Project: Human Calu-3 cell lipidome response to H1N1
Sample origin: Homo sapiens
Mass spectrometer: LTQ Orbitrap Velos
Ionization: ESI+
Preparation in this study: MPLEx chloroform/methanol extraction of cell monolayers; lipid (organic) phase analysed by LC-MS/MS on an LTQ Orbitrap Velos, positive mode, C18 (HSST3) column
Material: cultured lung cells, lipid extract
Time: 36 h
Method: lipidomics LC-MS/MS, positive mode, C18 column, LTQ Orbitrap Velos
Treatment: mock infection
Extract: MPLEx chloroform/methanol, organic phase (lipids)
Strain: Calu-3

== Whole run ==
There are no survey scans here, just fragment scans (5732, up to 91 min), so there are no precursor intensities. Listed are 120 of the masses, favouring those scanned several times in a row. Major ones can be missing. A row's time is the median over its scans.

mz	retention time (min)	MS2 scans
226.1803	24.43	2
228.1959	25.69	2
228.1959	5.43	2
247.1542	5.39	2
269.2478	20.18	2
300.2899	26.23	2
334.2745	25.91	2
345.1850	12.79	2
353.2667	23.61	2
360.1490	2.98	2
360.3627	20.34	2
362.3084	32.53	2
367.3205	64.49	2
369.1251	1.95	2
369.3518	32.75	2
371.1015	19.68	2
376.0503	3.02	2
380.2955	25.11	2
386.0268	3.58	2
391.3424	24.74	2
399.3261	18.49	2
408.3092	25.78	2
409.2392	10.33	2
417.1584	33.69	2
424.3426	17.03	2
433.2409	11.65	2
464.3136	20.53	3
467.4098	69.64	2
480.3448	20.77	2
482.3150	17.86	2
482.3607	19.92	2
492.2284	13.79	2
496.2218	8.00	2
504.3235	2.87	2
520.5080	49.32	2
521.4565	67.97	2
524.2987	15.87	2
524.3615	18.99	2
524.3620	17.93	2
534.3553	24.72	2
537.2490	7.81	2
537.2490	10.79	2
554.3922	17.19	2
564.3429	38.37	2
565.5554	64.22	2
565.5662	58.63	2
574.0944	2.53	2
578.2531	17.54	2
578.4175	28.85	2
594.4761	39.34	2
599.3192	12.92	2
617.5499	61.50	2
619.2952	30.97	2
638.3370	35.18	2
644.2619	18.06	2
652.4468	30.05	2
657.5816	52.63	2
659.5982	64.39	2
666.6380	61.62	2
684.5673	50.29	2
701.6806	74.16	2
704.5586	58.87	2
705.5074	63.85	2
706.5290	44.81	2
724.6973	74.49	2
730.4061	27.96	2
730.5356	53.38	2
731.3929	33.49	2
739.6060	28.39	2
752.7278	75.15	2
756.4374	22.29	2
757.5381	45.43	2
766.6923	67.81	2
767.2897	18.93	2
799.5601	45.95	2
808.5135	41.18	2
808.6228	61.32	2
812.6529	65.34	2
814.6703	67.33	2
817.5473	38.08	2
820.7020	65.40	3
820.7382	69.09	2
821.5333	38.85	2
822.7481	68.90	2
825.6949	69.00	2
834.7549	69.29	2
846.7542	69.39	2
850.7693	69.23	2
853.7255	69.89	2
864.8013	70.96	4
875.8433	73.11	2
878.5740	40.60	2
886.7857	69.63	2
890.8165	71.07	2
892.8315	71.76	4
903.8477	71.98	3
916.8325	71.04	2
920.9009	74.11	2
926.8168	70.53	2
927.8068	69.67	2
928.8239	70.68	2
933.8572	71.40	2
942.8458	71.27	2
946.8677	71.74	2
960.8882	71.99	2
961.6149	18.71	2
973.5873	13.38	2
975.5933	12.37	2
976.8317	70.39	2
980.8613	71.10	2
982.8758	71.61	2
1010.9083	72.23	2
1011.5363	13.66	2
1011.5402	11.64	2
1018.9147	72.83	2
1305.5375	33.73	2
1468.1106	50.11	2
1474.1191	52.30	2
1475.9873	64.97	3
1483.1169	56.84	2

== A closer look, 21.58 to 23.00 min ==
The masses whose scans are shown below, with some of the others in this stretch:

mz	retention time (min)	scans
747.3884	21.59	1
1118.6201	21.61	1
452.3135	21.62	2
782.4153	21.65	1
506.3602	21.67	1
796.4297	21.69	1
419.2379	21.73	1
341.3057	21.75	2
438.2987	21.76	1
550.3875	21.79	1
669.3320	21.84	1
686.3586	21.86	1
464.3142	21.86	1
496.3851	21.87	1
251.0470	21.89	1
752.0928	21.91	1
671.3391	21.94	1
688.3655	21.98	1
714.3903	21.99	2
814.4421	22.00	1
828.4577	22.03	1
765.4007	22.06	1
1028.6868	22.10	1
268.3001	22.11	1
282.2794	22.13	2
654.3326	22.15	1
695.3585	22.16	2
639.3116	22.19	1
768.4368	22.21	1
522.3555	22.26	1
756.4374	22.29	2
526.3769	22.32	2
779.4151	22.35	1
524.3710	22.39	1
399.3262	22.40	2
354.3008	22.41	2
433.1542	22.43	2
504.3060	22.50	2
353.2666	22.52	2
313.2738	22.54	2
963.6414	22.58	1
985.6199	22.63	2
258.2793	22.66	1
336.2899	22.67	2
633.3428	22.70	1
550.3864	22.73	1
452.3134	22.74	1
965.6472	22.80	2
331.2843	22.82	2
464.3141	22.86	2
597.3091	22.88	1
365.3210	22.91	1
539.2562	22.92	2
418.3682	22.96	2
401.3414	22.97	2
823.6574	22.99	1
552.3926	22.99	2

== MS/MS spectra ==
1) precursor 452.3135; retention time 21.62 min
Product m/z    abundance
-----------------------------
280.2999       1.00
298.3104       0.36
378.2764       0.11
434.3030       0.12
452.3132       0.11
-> Neutral losses: H2O to 434.3030. Tentatively the lipid LPE O-17:1 (C22H46NO6P, [M+H]+). Confidence 0.64.

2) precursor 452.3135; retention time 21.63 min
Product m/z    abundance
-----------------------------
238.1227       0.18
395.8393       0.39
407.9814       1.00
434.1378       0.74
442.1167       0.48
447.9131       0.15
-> Composition C22H47NO6P+; not identified further. This scan alone may not settle the call.

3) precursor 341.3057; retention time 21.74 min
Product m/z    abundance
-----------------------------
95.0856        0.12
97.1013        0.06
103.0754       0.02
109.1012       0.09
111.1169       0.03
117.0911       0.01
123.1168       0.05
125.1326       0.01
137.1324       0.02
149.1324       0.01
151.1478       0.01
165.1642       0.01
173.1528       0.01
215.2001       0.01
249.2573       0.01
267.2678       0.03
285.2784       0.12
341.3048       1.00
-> Composition C21H41O3+; not identified further. Confidence 1.00. Class: Glycerolipids.

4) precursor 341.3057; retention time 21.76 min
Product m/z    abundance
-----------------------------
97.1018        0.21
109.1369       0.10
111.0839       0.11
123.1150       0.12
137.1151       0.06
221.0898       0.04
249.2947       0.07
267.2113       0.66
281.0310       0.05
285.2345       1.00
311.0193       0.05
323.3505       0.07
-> Ion formula probably C21H41O3+.

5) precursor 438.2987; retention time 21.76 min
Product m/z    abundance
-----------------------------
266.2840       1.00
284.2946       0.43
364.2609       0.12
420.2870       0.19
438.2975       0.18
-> LPE O-16:1, C21H44NO6P, [M+H]+ (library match). Double-bond position and branching are not determined.

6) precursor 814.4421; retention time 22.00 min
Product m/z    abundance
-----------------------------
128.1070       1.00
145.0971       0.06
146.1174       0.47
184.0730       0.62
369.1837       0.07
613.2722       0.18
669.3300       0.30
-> By mass alone: 146.1174 C7H16NO2+, 145.0971 C6H13N2O2+, 128.1070 C7H14NO+. Formula: undetermined. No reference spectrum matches.

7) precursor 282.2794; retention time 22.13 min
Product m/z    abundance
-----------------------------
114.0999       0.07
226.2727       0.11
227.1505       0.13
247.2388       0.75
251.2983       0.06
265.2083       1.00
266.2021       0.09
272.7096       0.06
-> Composition C18H36NO+; not identified further. This scan alone may not settle the call.

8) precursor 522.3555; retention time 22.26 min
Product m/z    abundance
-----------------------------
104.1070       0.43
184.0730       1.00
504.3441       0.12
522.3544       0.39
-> Fragments are those of a lysophosphatidylcholine. Mass fits LPC 18:1, C26H52NO7P, as [M+H]+.

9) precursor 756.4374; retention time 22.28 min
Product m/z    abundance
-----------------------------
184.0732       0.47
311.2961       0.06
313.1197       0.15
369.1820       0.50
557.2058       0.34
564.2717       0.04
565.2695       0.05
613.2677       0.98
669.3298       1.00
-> Candidate ion formulas, none certain: C48H58N3O5+ 0.12. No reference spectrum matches.

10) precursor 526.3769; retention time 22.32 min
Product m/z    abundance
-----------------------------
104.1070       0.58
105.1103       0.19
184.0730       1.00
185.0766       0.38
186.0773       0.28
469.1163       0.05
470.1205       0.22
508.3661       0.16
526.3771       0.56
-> Neutral losses: H2O to 508.3661. Ion formula probably C26H55NO7P+. The selected precursor is its M+2 isotope peak. Confidence 0.83.

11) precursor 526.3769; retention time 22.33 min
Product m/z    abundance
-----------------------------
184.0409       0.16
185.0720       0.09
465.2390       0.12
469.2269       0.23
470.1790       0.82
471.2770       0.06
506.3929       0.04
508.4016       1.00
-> Ion formula probably C26H55NO7P+. The selected precursor is its M+2 isotope peak.

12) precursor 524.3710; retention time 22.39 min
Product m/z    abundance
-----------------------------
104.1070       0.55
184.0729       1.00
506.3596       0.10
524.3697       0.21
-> Peaks explained: 506.3596 C26H53NO6P+, 184.0729 C5H15NO4P+, 104.1070 C5H14NO+. [M+H]+ of LPC 18:0, C26H54NO7P (rule-based lipid annotation). The spectrum gives chain length, not branching or attachment site.

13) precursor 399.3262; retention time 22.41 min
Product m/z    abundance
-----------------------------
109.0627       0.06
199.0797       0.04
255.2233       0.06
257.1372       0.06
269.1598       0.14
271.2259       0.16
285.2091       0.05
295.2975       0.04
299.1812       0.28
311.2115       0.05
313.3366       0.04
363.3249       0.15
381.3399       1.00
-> Composition C27H43O2+; not identified further. This scan alone may not settle the call. Much of the strong signal is not assigned to this ion.

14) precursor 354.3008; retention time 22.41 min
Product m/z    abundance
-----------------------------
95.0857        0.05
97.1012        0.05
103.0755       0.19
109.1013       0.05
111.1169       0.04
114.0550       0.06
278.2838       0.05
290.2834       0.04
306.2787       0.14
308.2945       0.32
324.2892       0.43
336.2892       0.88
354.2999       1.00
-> Composition C21H40NO3+; not identified further. Confidence 0.99.

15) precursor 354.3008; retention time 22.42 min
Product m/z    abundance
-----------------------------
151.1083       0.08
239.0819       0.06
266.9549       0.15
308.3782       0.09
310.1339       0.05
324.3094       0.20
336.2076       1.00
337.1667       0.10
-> Composition C21H40NO3+; not identified further. This scan alone may not settle the call.

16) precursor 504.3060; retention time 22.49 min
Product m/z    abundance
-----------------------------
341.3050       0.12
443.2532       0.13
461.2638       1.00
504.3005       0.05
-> [M+Na]+ of LPE 18:0, C23H48NO7P; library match, given at the level the spectrum supports. Compound class: lysophosphatidylethanolamine.

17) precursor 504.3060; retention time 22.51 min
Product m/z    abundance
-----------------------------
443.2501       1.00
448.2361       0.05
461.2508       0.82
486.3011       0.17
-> Composition C23H48NNaO7P+; not identified further. This scan alone may not settle the call.

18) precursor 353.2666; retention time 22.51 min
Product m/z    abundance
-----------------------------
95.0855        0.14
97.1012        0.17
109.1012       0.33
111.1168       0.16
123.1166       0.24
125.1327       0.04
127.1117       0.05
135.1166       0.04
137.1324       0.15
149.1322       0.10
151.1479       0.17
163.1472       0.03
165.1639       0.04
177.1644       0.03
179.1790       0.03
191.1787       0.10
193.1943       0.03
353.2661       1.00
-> By mass alone: 151.1479 C11H19+, 123.1166 C9H15+, 111.1168 C8H15+, 109.1012 C8H13+, 97.1012 C7H13+. Candidate ion formulas, none certain: C19H38NaO4+ 0.10. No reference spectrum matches.

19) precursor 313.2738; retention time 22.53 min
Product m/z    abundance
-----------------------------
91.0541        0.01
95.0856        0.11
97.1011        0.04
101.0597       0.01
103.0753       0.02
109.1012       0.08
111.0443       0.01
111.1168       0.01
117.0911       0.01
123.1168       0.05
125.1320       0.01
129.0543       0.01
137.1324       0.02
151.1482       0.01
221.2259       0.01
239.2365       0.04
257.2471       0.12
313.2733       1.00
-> Fragments: 257.2471 C16H33O2+, 239.2365 C16H31O+, 123.1168 C9H15+, 109.1012 C8H13+, 97.1011 C7H13+, 95.0856 C7H11+. Composition C19H37O3+; not identified further. Confidence 1.00. Class: Glycerolipids.

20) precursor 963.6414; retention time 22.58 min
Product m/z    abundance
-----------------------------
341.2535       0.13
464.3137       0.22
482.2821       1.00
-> Composition C46H97N2O14P2+; not identified further. Confidence 1.00.

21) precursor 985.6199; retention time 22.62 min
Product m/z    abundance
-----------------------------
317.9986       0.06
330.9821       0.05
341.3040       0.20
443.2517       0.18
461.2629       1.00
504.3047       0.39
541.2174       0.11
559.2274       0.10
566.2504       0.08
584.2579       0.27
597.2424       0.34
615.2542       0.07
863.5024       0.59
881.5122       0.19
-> Composition C46H96N2NaO14P2+; not identified further. This ion alone may not settle the call. Confidence 0.95.

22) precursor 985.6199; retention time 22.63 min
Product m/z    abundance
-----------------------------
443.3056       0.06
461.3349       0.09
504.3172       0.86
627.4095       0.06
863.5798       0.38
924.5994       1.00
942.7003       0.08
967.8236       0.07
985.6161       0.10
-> Ion formula probably C46H96N2NaO14P2+. This ion alone may not settle the call.

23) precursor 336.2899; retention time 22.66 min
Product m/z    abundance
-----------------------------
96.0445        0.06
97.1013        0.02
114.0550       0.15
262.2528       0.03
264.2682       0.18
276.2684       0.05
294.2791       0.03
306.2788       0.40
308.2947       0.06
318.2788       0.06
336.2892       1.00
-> Composition C21H38NO2+; not identified further. Confidence 0.96.

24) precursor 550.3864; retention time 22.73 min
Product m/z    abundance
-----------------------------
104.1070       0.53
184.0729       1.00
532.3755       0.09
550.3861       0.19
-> Lipid: LPC 20:1 (C28H56NO7P, [M+H]+). The chain is known only by its carbons and double bonds.

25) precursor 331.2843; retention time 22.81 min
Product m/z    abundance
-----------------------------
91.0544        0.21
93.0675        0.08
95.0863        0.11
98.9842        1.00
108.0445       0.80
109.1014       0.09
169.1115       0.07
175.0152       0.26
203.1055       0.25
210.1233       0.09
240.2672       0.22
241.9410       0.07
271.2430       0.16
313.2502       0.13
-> Ion formula probably C19H39O4+. This scan alone may not settle the call.

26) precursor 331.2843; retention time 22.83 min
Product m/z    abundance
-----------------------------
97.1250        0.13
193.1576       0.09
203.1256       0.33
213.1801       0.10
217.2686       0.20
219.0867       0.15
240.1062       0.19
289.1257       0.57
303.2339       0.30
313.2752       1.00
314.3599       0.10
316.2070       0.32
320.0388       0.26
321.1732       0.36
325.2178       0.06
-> Ion formula probably C19H39O4+.

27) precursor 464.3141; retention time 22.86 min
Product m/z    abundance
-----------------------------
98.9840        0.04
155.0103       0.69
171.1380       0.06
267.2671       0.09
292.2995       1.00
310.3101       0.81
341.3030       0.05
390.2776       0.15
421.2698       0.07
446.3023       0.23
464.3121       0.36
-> Tentative: LPE O-18:2 (C23H46NO6P, [M+H]+).

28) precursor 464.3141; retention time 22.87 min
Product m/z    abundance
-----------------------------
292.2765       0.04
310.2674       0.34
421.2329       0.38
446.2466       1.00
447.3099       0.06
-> Composition C23H47NO6P+; not identified further. This scan alone may not settle the call. Much of the strong signal is not assigned to this ion.

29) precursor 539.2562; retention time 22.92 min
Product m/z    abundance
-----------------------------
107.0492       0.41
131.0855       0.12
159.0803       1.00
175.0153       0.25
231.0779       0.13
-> By mass alone: 131.0855 C10H11+, 107.0492 C7H7O+. Candidate ion formulas, none certain: C31H40O6P+ 0.46. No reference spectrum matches.

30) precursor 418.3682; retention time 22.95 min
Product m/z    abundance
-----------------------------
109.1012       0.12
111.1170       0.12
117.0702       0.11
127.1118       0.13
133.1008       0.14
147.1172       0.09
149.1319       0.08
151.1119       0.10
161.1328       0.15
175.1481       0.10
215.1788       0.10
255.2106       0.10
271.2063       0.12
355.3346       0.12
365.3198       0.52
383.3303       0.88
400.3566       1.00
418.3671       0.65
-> Fragments: 400.3566 C27H46NO+, 383.3303 C27H43O+, 365.3198 C27H41+, 161.1328 C12H17+, 133.1008 C10H13+, 127.1118 C8H15O+. Composition C27H48NO2+; not identified further. Confidence 1.00. Class: Steroids and steroid derivatives.

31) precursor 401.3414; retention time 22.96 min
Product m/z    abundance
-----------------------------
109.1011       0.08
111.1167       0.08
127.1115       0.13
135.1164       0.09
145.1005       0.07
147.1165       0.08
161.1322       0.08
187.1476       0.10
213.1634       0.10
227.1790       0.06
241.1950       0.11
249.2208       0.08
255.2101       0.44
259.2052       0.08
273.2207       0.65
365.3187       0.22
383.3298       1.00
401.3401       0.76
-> Composition C27H45O2+; not identified further. Confidence 1.00. Class: Steroids and steroid derivatives.
Chance of each structure: 0.19 20,22-dihydroxycholesterol, CC(C)CCC(O)C(C)(O)C1CCC2C3CC=C4CC(O)CCC4(C)C3CCC21C as [M+H-H2O]+; 0.13 22-ketocholesterol, CC(C)CCC(=O)C(C)C1CCC2C3CC=C4CC(O)CCC4(C)C3CCC12C as [M+H]+; 0.05 CC(CO)CCCC(C)C1C(=O)CC2C3CC=C4CCCCC4(C)C3CCC21C as [M+H]+; 0.05 24-oxocholesterol (LMST01010133), CC(C)C(=O)CCC(C)C1CCC2C3CC=C4CC(O)CCC4(C)C3CCC12C as [M+H]+; 0.03 CC(C)CC1OC1C(C)C1CCC2C3CCC4CC(=O)CCC4(C)C3CCC12C as [M+H]+ (in silico); 0.55 none of these

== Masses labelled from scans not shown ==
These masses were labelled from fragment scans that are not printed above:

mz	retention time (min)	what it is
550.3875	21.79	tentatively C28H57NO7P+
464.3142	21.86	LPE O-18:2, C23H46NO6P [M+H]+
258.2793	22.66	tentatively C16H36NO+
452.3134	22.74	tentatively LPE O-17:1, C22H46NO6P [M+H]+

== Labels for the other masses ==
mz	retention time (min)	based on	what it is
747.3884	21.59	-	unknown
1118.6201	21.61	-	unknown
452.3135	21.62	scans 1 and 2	tentatively LPE O-17:1, C22H46NO6P [M+H]+
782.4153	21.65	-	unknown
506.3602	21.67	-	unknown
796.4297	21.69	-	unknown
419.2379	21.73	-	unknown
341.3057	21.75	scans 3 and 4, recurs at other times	C21H41O3+ (perhaps background, or a peak's tail)
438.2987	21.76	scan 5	putatively LPE O-16:1, C21H44NO6P [M+H]+
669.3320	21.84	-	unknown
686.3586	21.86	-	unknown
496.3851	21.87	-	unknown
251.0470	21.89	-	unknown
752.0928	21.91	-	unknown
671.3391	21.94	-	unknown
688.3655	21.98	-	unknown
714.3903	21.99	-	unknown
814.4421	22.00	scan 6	unknown
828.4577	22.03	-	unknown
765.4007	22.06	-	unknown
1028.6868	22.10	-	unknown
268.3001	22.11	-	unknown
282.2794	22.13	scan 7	probably C18H36NO+
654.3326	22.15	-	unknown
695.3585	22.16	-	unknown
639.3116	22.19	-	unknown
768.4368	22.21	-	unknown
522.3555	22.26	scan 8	LPC 18:1, C26H52NO7P [M+H]+
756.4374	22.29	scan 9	unknown
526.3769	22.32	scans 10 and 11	perhaps an isotope peak of C26H55NO7P+
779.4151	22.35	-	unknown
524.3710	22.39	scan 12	LPC 18:0, C26H54NO7P [M+H]+
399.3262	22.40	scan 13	probably C27H43O2+ (the spectrum may be mixed)
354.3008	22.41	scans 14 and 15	C21H40NO3+
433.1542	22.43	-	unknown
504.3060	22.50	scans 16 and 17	putatively LPE 18:0, C23H48NO7P [M+Na]+
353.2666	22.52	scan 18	unknown
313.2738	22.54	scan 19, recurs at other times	C19H37O3+ (perhaps background, or a peak's tail)
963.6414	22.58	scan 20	C46H97N2O14P2+
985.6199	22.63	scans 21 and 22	probably C46H96N2NaO14P2+
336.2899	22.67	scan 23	C21H38NO2+
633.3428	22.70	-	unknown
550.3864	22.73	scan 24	LPC 20:1, C28H56NO7P [M+H]+
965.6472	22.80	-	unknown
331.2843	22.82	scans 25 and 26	tentatively C19H39O4+
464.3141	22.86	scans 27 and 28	tentatively LPE O-18:2 or an isomer, C23H46NO6P [M+H]+
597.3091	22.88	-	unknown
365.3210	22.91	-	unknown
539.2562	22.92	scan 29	unknown
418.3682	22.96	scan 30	C27H48NO2+
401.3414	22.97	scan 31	C27H45O2+
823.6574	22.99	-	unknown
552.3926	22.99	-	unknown